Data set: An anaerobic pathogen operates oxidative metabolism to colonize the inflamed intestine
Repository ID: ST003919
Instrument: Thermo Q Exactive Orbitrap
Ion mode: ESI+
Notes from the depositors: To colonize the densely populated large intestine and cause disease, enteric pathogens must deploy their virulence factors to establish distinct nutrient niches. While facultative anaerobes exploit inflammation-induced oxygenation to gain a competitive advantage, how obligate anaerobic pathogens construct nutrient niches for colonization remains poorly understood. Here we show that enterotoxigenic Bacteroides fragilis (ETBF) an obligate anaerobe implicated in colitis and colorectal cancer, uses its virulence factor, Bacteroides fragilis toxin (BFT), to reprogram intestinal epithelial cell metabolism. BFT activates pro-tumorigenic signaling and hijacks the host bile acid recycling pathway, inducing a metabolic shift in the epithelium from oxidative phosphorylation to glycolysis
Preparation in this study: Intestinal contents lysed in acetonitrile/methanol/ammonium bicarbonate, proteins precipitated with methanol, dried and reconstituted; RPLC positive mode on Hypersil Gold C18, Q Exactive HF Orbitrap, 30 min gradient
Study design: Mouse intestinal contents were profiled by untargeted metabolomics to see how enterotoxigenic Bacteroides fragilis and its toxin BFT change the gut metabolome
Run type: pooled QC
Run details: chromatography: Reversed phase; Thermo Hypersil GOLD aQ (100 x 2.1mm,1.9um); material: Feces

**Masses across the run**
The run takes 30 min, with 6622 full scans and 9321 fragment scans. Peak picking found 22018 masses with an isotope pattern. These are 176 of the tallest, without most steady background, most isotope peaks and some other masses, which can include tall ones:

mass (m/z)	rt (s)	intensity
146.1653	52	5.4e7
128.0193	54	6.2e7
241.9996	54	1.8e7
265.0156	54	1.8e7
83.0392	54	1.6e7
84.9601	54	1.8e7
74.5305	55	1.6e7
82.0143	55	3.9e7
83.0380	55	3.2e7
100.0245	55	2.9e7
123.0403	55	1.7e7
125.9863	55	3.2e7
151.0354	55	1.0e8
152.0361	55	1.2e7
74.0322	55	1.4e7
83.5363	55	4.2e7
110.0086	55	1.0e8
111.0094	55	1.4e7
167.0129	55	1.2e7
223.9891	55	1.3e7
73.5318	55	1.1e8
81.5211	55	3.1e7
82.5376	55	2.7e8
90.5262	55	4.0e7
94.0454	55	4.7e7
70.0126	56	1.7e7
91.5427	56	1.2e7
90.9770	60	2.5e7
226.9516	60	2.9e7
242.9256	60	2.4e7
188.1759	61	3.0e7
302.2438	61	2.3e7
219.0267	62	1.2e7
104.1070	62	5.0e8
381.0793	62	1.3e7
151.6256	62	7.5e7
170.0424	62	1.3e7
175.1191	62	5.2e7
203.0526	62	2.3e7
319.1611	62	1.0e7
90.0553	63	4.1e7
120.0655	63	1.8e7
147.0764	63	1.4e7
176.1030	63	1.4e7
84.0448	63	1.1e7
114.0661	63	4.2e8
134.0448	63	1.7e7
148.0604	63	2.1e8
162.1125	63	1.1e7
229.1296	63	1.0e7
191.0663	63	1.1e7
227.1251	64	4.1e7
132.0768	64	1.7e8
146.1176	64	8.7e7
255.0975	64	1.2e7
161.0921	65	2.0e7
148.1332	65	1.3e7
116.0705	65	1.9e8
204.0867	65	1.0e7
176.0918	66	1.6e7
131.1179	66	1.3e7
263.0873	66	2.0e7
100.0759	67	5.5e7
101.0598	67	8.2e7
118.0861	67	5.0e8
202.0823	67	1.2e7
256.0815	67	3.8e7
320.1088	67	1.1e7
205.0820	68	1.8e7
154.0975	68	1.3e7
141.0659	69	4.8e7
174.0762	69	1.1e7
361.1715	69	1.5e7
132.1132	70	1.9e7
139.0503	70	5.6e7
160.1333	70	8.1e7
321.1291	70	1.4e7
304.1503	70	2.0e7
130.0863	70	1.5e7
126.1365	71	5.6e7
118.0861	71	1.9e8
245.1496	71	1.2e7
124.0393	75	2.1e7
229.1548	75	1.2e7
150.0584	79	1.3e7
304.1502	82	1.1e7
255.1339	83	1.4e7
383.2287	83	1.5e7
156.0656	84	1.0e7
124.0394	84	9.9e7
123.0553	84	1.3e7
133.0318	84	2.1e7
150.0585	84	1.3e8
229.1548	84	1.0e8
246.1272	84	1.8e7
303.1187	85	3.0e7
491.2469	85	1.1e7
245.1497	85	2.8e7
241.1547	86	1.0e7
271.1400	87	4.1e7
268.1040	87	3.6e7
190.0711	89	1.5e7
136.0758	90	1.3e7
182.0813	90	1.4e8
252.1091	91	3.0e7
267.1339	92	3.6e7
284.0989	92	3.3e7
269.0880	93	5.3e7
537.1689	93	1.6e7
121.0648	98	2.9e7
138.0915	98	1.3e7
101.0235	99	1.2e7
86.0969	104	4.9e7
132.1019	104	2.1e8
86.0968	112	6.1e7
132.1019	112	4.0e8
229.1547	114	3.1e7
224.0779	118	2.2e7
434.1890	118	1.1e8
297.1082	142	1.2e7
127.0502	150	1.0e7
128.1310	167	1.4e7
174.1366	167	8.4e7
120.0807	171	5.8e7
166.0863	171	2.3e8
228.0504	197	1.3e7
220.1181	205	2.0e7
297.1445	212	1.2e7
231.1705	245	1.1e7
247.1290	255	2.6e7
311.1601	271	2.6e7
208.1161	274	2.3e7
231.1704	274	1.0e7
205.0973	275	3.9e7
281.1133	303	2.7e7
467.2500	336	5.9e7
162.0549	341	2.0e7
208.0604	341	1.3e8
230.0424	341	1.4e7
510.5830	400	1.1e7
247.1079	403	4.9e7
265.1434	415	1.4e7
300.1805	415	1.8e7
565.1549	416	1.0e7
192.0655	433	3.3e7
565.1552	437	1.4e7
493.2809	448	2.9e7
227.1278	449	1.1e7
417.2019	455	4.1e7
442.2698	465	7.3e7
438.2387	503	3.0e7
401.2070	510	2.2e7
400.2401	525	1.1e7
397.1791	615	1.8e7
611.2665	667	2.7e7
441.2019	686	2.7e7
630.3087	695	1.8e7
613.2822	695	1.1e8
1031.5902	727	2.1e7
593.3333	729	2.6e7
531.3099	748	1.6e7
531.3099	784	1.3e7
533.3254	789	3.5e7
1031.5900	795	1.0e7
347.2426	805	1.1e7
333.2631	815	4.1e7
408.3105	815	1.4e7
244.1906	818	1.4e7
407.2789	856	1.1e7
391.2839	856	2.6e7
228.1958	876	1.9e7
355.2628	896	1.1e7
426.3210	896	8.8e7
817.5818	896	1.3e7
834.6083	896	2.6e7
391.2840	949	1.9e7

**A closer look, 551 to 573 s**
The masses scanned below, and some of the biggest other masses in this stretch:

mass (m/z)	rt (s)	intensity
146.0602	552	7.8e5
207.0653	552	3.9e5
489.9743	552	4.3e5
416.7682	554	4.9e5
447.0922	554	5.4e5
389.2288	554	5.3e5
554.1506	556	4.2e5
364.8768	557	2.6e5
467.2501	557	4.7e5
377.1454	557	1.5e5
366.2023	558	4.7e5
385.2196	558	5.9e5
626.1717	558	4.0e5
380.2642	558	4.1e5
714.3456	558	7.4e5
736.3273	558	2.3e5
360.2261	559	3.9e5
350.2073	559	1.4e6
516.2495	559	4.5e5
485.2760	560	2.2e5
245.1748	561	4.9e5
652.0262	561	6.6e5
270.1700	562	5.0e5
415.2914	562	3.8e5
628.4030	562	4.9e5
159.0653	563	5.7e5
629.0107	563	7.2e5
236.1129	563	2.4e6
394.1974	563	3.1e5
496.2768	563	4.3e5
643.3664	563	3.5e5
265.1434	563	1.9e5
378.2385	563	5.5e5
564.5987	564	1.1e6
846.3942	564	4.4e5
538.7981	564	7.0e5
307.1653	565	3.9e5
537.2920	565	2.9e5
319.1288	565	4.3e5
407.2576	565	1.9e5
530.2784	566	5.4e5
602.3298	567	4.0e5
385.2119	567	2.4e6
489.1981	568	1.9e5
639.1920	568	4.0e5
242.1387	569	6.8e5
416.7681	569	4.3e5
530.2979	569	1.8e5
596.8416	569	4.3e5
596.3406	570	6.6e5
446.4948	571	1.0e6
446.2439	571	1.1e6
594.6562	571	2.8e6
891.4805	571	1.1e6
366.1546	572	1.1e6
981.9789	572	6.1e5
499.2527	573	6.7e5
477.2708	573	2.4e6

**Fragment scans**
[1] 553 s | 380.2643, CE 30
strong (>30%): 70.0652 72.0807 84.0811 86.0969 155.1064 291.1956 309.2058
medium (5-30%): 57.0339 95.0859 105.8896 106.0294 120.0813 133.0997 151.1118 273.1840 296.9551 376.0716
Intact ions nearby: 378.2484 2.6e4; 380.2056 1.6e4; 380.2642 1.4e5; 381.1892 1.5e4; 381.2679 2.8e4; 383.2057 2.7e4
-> Best ion formula, uncertain: C18H38NO7+.
Annotated peaks: 57.0339 C3H5O+; 70.0652 C4H8N+; 72.0807 C4H10N+; 84.0811 C5H10N+; 86.0969 C5H12N+; 95.0859 C7H11+; 106.0294 C6H4NO+; 120.0813 C8H10N+; 151.1118 C10H15O+; 155.1064 C9H15O2+; 291.1956 C18H27O3+; 309.2058 C18H29O4+

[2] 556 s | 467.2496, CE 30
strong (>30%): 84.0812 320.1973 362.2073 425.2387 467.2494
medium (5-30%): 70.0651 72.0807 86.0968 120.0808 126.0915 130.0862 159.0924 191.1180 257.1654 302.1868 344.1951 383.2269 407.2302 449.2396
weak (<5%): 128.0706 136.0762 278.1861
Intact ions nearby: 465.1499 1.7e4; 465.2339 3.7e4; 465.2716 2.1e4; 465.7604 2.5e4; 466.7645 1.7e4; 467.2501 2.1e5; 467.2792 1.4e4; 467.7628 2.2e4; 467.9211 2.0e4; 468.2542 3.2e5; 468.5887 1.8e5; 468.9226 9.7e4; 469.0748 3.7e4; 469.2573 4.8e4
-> Mass differences fit H2O to 449.2396, C2H2O to 425.2387. Low-mass fragments fit 136.0762 C8H10NO+, 130.0862 C6H12NO2+, 128.0706 C6H10NO2+, 126.0915 C7H12NO+, 120.0808 C8H10N+, 86.0968 C5H12N+, 84.0812 C5H10N+, 72.0807 C4H10N+, 70.0651 C4H8N+. Commonly read as 86.0968 (leucine or isoleucine immonium), 84.0812 (lysine or pipecolate immonium), 70.0651 (proline immonium), though other structures fit.

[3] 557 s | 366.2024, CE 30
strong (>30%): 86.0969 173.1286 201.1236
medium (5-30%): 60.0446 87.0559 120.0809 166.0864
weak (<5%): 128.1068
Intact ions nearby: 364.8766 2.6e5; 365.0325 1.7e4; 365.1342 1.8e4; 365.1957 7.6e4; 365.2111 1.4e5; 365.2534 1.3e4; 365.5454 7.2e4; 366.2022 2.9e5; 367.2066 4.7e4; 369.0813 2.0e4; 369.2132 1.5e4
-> Tentatively Ser-Leu-Phe, CC(C)CC(NC(=O)C(N)CO)C(=O)NC(Cc1ccccc1)C(=O)O or a related isomer (C18H27N3O5, [M+H]+).
Possible structures for C18H27N3O5 [M+H]+ (probability): Ser-Leu-Phe, CC(C)CC(NC(=O)C(N)CO)C(=O)NC(Cc1ccccc1)C(=O)O, p=26%; Ser-Ile-Phe, CCC(C)C(NC(=O)C(N)CO)C(=O)NC(Cc1ccccc1)C(=O)O, p=7%; something else, p=67%
Annotated peaks: 60.0446 C2H6NO+; 86.0969 C5H12N+; 87.0559 C3H7N2O+; 120.0809 C8H10N+; 128.1068 C7H14NO+; 166.0864 C9H12NO2+; 173.1286 C8H17N2O2+; 201.1236 C9H17N2O3+

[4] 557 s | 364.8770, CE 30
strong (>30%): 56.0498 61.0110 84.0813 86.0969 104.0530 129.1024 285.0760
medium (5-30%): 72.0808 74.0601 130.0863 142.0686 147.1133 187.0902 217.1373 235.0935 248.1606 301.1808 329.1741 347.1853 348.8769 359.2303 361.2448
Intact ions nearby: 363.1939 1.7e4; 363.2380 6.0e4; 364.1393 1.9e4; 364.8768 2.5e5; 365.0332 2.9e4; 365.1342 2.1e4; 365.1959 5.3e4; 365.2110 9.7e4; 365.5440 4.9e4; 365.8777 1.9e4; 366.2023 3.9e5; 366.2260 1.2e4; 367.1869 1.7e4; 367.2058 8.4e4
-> Low-mass fragments fit 147.1133 C6H15N2O2+, 130.0863 C6H12NO2+, 129.1024 C6H13N2O+, 86.0969 C5H12N+, 84.0813 C5H10N+, 74.0601 C3H8NO+, 72.0808 C4H10N+, 56.0498 C3H6N+. Commonly read as 86.0969 (leucine or isoleucine immonium), 84.0813 (lysine or pipecolate immonium), though other structures fit.

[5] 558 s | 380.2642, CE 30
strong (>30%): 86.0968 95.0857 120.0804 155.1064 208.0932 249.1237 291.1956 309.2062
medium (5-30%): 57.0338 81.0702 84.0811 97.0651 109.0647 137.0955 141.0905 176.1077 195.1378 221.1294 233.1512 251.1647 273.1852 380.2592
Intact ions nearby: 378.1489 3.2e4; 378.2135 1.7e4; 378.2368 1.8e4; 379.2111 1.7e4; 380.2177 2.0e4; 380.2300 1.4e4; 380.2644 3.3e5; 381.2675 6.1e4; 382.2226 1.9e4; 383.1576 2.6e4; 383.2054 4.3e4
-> Composition C18H38NO7+; not identified further.
Annotated peaks: 57.0338 C3H5O+; 81.0702 C6H9+; 95.0857 C7H11+; 97.0651 C6H9O+; 109.0647 C7H9O+; 137.0955 C9H13O+; 141.0905 C8H13O2+; 155.1064 C9H15O2+; 176.1077 C11H14NO+; 195.1378 C12H19O2+; 251.1647 C15H23O3+; 291.1956 C18H27O3+; 309.2062 C18H29O4+

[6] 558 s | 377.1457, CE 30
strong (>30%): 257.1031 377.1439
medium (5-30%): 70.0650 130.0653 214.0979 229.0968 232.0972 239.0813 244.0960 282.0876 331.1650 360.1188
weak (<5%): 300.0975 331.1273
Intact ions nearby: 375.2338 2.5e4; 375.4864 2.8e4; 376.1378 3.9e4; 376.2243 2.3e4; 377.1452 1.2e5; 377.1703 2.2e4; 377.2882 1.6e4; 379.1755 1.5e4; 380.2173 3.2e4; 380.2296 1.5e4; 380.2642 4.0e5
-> [M+H]+ of C17H20N4O6, probably Riboflavin, Cc1cc2nc3c(=O)[nH]c(=O)nc-3n(CC(O)C(O)C(O)CO)c2cc1C.
Possible structures for C17H20N4O6 [M+H]+ (probability): Riboflavin, Cc1cc2nc3c(=O)[nH]c(=O)nc-3n(CC(O)C(O)C(O)CO)c2cc1C, p=78%; something else, p=22%
Annotated peaks: 70.0650 C4H8N+; 130.0653 C9H8N+; 214.0979 C12H12N3O+; 229.0968 C13H13N2O2+; 232.0972 C13H14NO3+; 239.0813 C14H11N2O2+; 282.0876 C15H12N3O3+; 300.0975 C15H14N3O4+ (C2H7NO2 lost); 360.1188 C17H18N3O6+ (NH3 lost); 377.1439 C17H21N4O6+ precursor

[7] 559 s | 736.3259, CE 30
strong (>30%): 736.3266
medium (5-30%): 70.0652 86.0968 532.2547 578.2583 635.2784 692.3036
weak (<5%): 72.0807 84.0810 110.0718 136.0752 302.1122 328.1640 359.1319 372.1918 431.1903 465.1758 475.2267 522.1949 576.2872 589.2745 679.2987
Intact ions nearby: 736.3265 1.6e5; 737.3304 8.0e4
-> C34H47N7NaO10+; most likely C34H47N7O10 as [M+Na]+. No structure assigned. Class: Polypeptides. This ion alone may not settle the call.
Annotated peaks: 70.0652 C4H8N+; 72.0807 C4H10N+; 84.0810 C5H10N+; 86.0968 C5H12N+; 110.0718 C5H8N3+; 136.0752 C8H10NO+; 328.1640 C16H23N3NaO3+; 576.2872 C25H41N6NaO8+•; 635.2784 C30H40N6NaO8+; 736.3266 C34H47N7NaO10+ precursor

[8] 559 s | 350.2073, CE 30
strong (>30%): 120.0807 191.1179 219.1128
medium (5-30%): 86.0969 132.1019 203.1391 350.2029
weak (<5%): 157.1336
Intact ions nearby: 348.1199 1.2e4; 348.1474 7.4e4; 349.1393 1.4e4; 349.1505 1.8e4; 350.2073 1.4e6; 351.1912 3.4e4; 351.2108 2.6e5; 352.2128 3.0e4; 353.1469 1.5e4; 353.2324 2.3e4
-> C18H28N3O4+; most likely C18H27N3O4 as [M+H]+. No structure assigned.
Possible structures for C18H27N3O4 [M+H]+ (probability): Ala-Phe-Leu, CC(C)CC(NC(=O)C(Cc1ccccc1)NC(=O)C(C)N)C(=O)O, p=16%; Ala-Phe-Ile, CCC(C)C(NC(=O)C(Cc1ccccc1)NC(=O)C(C)N)C(=O)O, p=12%; something else, p=72%
Annotated peaks: 86.0969 C5H12N+; 120.0807 C8H10N+; 132.1019 C6H14NO2+; 157.1336 C8H17N2O+; 191.1179 C11H15N2O+; 203.1391 C9H19N2O3+; 219.1128 C12H15N2O2+

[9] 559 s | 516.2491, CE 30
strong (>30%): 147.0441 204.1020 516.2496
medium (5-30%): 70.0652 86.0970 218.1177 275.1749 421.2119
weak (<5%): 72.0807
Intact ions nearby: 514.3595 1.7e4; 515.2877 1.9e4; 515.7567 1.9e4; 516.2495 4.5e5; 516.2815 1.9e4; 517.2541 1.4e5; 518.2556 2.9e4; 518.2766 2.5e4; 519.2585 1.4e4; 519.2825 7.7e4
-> Formula candidates: C30H34N3O5+ 0.69. Top candidate: [M+H]+ of C30H33N3O5. If C30H34N3O5+: assigned product ions: 421.2119 C25H29N2O4+, 275.1749 C16H23N2O2+, 218.1177 C13H16NO2+, 204.1020 C12H14NO2+, 147.0441 C9H7O2+, 86.0970 C5H12N+, 72.0807 C4H10N+, 70.0652 C4H8N+.

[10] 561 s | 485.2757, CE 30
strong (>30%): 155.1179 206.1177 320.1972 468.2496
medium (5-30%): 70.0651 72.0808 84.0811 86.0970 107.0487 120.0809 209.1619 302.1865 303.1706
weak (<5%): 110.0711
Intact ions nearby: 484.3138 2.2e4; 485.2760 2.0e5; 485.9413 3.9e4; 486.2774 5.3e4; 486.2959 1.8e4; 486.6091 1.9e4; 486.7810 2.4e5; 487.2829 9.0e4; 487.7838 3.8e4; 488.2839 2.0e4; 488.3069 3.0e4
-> Best ion formula, uncertain: C26H37N4O5+.
Annotated peaks: 70.0651 C4H8N+; 72.0808 C4H10N+; 84.0811 C5H10N+; 86.0970 C5H12N+; 107.0487 C7H7O+; 110.0711 C5H8N3+; 120.0809 C8H10N+; 155.1179 C8H15N2O+; 206.1177 C12H16NO2+; 209.1619 C7H21N4O3+; 302.1865 C17H24N3O2+; 303.1706 C17H23N2O3+; 320.1972 C17H26N3O3+; 468.2496 C26H34N3O5+ (NH3 lost)

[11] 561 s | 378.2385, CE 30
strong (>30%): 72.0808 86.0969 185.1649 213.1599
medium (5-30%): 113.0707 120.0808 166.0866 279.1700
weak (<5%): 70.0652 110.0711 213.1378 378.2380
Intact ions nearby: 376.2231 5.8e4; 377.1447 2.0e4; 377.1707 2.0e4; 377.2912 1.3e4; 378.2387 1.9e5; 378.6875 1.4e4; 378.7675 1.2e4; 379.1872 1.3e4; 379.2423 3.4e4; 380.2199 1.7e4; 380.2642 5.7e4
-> Tentatively Ile-Val-Phe, CCC(C)C(N)C(=O)NC(C(=O)NC(Cc1ccccc1)C(=O)O)C(C)C or a related isomer (C20H31N3O4, [M+H]+). Class: Polypeptides.
Possible structures for C20H31N3O4 [M+H]+ (probability): Ile-Val-Phe, CCC(C)C(N)C(=O)NC(C(=O)NC(Cc1ccccc1)C(=O)O)C(C)C, p=26%; Leu-Val-Phe, CC(C)CC(N)C(=O)NC(C(=O)NC(Cc1ccccc1)C(=O)O)C(C)C, p=4%; Val-Ile-Phe, CCC(C)C(NC(=O)C(N)C(C)C)C(=O)NC(Cc1ccccc1)C(=O)O, p=3%; something else, p=67%
Annotated peaks: 70.0652 C4H8N+; 72.0808 C4H10N+; 86.0969 C5H12N+; 110.0711 C5H8N3+; 113.0707 C5H9N2O+; 120.0808 C8H10N+; 166.0866 C9H12NO2+; 185.1649 C10H21N2O+; 213.1378 C14H17N2+; 213.1599 C11H21N2O2+; 279.1700 C15H23N2O3+ (C5H9NO lost); 378.2380 C20H32N3O4+ precursor

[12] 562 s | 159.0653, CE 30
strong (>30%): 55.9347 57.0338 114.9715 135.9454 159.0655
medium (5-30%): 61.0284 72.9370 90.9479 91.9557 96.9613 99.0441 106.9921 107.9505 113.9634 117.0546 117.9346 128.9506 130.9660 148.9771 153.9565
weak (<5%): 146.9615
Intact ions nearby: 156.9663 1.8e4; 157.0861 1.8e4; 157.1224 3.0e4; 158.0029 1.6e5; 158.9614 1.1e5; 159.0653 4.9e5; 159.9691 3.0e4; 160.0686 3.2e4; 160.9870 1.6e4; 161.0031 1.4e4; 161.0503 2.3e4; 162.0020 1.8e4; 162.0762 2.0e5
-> Composition C7H11O4+; not identified further. May be an in-source fragment. Much of the strong signal is not assigned to this ion.

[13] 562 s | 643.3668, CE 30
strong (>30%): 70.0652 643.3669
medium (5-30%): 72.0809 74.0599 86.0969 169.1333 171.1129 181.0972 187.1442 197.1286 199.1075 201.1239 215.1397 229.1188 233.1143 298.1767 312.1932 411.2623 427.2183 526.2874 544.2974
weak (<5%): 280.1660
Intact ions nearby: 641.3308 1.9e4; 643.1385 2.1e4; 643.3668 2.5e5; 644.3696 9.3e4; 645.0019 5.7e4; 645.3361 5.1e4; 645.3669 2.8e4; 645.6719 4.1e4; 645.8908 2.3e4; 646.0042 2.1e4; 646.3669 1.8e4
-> Low-mass fragments fit 171.1129 C8H15N2O2+, 169.1333 C9H17N2O+, 86.0969 C5H12N+, 74.0599 C3H8NO+, 72.0809 C4H10N+, 70.0652 C4H8N+. Commonly read as 86.0969 (leucine or isoleucine immonium), 70.0652 (proline immonium), though other structures fit. Formula candidates: C29H51N6O10+ 0.32.

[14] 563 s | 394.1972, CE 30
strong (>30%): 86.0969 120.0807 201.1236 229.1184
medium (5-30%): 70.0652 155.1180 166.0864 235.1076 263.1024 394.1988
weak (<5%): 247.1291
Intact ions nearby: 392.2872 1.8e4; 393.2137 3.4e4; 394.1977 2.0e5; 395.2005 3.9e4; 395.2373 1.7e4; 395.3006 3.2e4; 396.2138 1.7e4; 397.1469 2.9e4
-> Tentatively Asp-Ile-Phe, CCC(C)C(NC(=O)C(N)CC(=O)O)C(=O)NC(Cc1ccccc1)C(=O)O or a related isomer (C19H27N3O6, [M+H]+). Class: Polypeptides.
Annotated peaks: 70.0652 C4H8N+; 86.0969 C5H12N+; 120.0807 C8H10N+; 155.1180 C8H15N2O+; 166.0864 C9H12NO2+; 201.1236 C9H17N2O3+; 229.1184 C10H17N2O4+; 235.1076 C12H15N2O3+; 247.1291 C10H19N2O5+; 263.1024 C13H15N2O4+; 394.1988 C19H28N3O6+ precursor

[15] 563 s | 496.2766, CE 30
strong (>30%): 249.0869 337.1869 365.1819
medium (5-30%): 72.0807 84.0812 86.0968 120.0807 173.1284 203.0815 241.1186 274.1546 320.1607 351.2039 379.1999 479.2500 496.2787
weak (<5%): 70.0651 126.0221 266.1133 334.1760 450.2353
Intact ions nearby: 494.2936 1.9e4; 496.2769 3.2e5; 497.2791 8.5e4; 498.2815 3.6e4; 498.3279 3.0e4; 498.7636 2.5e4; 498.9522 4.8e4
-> Best ion formula, uncertain: C23H38N5O7+. This spectrum alone may not be enough to confirm it.
Annotated peaks: 70.0651 C4H8N+; 72.0807 C4H10N+; 84.0812 C5H10N+; 86.0968 C5H12N+; 120.0807 C8H10N+; 173.1284 C8H17N2O2+; 203.0815 C11H11N2O2+; 241.1186 C11H17N2O4+; 249.0869 C12H13N2O4+; 266.1133 C12H16N3O4+; 274.1546 C15H20N3O2+; 320.1607 C16H22N3O4+; 334.1760 C17H24N3O4+; 337.1869 C16H25N4O4+; 351.2039 C17H27N4O4+; 365.1819 C17H25N4O5+; 450.2353 C21H32N5O6+ (C2H6O lost); 479.2500 C23H35N4O7+ (NH3 lost); 496.2787 C23H38N5O7+ precursor

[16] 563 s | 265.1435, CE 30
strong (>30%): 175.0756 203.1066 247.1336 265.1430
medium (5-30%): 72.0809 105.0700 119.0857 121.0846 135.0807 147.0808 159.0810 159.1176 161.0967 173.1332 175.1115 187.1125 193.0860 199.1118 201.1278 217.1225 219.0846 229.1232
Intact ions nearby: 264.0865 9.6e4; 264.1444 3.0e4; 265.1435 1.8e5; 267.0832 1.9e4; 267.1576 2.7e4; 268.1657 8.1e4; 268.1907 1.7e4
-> Mass differences fit H2O to 247.1336, 2 H2O to 229.1232, CH2O2 + H2O to 201.1278, C6H10O4 to 119.0857. Low-mass fragments fit 173.1332 C13H17+, 135.0807 C9H11O+, 119.0857 C9H11+, 105.0700 C8H9+, 72.0809 C4H10N+.

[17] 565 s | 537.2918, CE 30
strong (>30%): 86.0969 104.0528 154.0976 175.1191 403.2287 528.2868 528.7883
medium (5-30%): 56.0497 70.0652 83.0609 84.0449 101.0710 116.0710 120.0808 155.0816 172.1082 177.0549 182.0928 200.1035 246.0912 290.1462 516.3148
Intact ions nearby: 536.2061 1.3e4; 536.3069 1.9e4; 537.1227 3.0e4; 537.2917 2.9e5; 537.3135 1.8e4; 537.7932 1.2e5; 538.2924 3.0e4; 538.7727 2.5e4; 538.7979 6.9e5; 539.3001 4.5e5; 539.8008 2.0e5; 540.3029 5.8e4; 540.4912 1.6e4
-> Best ion formula, uncertain: C26H41N4O8+. This ion alone may not settle the call.
Annotated peaks: 56.0497 C3H6N+; 70.0652 C4H8N+; 83.0609 C4H7N2+; 84.0449 C4H6NO+; 86.0969 C5H12N+; 101.0710 C4H9N2O+; 116.0710 C5H10NO2+; 120.0808 C8H10N+; 154.0976 C7H12N3O+; 155.0816 C7H11N2O2+; 172.1082 C7H14N3O2+; 175.1191 C6H15N4O2+; 177.0549 C10H9O3+; 182.0928 C8H12N3O2+; 200.1035 C8H14N3O3+; 246.0912 C17H12NO+

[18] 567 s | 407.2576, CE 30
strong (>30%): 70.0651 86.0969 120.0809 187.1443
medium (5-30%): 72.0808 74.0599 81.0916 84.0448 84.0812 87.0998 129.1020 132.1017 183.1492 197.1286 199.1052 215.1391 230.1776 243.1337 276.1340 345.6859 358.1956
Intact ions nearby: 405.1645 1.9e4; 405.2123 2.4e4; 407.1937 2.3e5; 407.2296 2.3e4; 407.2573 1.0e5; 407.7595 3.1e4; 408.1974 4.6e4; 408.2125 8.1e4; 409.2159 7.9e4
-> Low-mass fragments fit 132.1017 C6H14NO2+, 129.1020 C6H13N2O+, 120.0809 C8H10N+, 86.0969 C5H12N+, 84.0812 C5H10N+, 84.0448 C4H6NO+, 74.0599 C3H8NO+, 72.0808 C4H10N+, 70.0651 C4H8N+. Commonly read as 120.0809 (phenylalanine immonium), 86.0969 (leucine or isoleucine immonium), 70.0651 (proline immonium), though other structures fit. Formula candidates: C19H39N2O5S+ 0.10. The spectrum may be mixed.

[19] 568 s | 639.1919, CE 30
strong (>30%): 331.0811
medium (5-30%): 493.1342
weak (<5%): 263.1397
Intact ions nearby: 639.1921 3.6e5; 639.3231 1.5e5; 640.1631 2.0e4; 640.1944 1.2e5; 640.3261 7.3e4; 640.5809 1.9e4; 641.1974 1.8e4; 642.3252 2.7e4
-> Tentatively Tricin 7-rutinoside, COc1cc(-c2cc(=O)c3c(O)cc(OC4OC(COC5OC(C)C(O)C(O)C5O)C(O)C(O)C4O)cc3o2)cc(OC)c1O or a related isomer (C29H34O16, [M+H]+).
Annotated peaks: 331.0811 C17H15O7+; 493.1342 C23H25O12+

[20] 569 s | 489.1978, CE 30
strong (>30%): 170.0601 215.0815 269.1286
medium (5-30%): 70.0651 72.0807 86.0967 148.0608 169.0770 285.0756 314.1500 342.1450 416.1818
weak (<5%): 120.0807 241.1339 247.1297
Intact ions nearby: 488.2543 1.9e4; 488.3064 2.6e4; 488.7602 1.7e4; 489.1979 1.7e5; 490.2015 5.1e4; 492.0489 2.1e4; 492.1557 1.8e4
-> Low-mass fragments fit 148.0608 C5H10NO4+, 86.0967 C5H12N+, 72.0807 C4H10N+, 70.0651 C4H8N+. Formula candidates: C23H29N4O8+ 0.32.

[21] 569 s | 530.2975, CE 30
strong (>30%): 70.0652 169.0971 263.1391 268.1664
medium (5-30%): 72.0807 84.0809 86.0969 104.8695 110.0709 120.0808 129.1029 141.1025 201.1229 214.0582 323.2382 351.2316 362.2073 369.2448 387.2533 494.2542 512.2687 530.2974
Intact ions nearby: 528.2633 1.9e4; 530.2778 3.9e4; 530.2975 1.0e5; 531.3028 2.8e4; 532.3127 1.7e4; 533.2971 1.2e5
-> C27H40N5O6+; most likely C27H39N5O6 as [M+H]+. No structure assigned. Class: Polypeptides.
Annotated peaks: 70.0652 C4H8N+; 72.0807 C4H10N+; 84.0809 C5H10N+; 86.0969 C5H12N+; 110.0709 C5H8N3+; 120.0808 C8H10N+; 129.1029 C6H13N2O+; 141.1025 C7H13N2O+; 169.0971 C8H13N2O2+; 201.1229 C9H17N2O3+; 214.0582 C6H8N5O4+; 263.1391 C14H19N2O3+; 268.1664 C13H22N3O3+; 323.2382 C23H31O+; 351.2316 C24H31O2+; 362.2073 C19H28N3O4+; 387.2533 C24H35O4+; 494.2542 C27H34N4O5+•; 530.2974 C27H40N5O6+ precursor

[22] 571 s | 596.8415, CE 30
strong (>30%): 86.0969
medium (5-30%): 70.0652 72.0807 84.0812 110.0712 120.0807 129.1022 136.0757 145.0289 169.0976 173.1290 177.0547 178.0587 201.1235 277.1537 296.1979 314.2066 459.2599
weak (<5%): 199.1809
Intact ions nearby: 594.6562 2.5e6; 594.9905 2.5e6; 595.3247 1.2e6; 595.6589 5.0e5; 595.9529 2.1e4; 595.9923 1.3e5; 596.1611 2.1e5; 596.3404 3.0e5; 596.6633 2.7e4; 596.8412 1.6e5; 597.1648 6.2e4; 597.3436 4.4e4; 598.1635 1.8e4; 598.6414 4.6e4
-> Low-mass fragments fit 173.1290 C8H17N2O2+, 169.0976 C8H13N2O2+, 136.0757 C8H10NO+, 129.1022 C6H13N2O+, 120.0807 C8H10N+, 110.0712 C5H8N3+, 86.0969 C5H12N+, 84.0812 C5H10N+, 72.0807 C4H10N+, 70.0652 C4H8N+. Commonly read as 86.0969 (leucine or isoleucine immonium), 70.0652 (proline immonium), though other structures fit. The spectrum may be mixed.

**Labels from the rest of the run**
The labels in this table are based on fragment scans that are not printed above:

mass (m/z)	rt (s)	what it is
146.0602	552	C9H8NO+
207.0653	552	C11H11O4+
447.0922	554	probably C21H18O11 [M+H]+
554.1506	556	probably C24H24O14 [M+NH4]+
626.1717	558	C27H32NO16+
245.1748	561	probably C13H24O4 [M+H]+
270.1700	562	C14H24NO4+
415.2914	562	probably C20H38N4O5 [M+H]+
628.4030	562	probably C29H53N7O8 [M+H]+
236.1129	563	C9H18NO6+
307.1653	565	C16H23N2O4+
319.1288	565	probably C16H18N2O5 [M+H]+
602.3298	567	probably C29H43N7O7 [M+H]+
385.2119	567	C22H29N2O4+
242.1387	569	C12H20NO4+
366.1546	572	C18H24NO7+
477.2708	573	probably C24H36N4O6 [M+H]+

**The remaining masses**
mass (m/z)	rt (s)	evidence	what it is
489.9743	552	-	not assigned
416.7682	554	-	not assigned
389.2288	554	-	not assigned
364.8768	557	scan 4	not assigned
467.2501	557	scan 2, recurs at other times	not assigned (perhaps background, or a peak's tail)
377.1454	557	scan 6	likely Riboflavin, C17H20N4O6 [M+H]+
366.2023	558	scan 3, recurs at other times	tentatively Ser-Leu-Phe or an isomer, C18H27N3O5 [M+H]+ (perhaps background, or a peak's tail)
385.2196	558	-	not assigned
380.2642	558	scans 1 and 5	tentatively C18H38NO7+
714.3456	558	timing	probably [M+H]+ of the molecule that gives 736.3273 (C34H47N7O10)
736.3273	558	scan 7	probably C34H47N7O10 [M+Na]+
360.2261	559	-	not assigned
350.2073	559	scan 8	probably C18H27N3O4 [M+H]+
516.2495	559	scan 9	not assigned
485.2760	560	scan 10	tentatively C26H37N4O5+
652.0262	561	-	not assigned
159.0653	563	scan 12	probably C7H11O4+ (the spectrum may be mixed)
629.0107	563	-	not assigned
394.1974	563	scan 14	tentatively Asp-Ile-Phe or an isomer, C19H27N3O6 [M+H]+
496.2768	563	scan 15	tentatively C23H38N5O7+
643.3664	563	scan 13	not assigned
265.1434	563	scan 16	not assigned
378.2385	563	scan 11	tentatively Ile-Val-Phe or an isomer, C20H31N3O4 [M+H]+
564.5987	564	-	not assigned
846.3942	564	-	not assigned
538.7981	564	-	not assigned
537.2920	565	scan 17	tentatively C26H41N4O8+
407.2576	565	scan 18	not assigned
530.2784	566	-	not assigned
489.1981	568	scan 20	not assigned
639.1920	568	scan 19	tentatively Tricin 7-rutinoside or an isomer, C29H34O16 [M+H]+
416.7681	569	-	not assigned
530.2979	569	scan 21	probably C27H39N5O6 [M+H]+
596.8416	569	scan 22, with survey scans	probably an isotope peak of 596.3406
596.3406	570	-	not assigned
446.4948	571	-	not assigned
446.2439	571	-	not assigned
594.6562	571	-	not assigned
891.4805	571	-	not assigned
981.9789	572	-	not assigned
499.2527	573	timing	probably [M+Na]+ of the molecule that gives 477.2708 (C24H36N4O6)

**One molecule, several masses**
- At 558 s, 2 masses probably come from one molecule, C34H47N7O10: 736.3273 [M+Na]+ and 714.3456 [M+H]+.
- At 573 s, 2 masses probably come from one molecule, C24H36N4O6: 477.2708 [M+H]+ and 499.2527 [M+Na]+.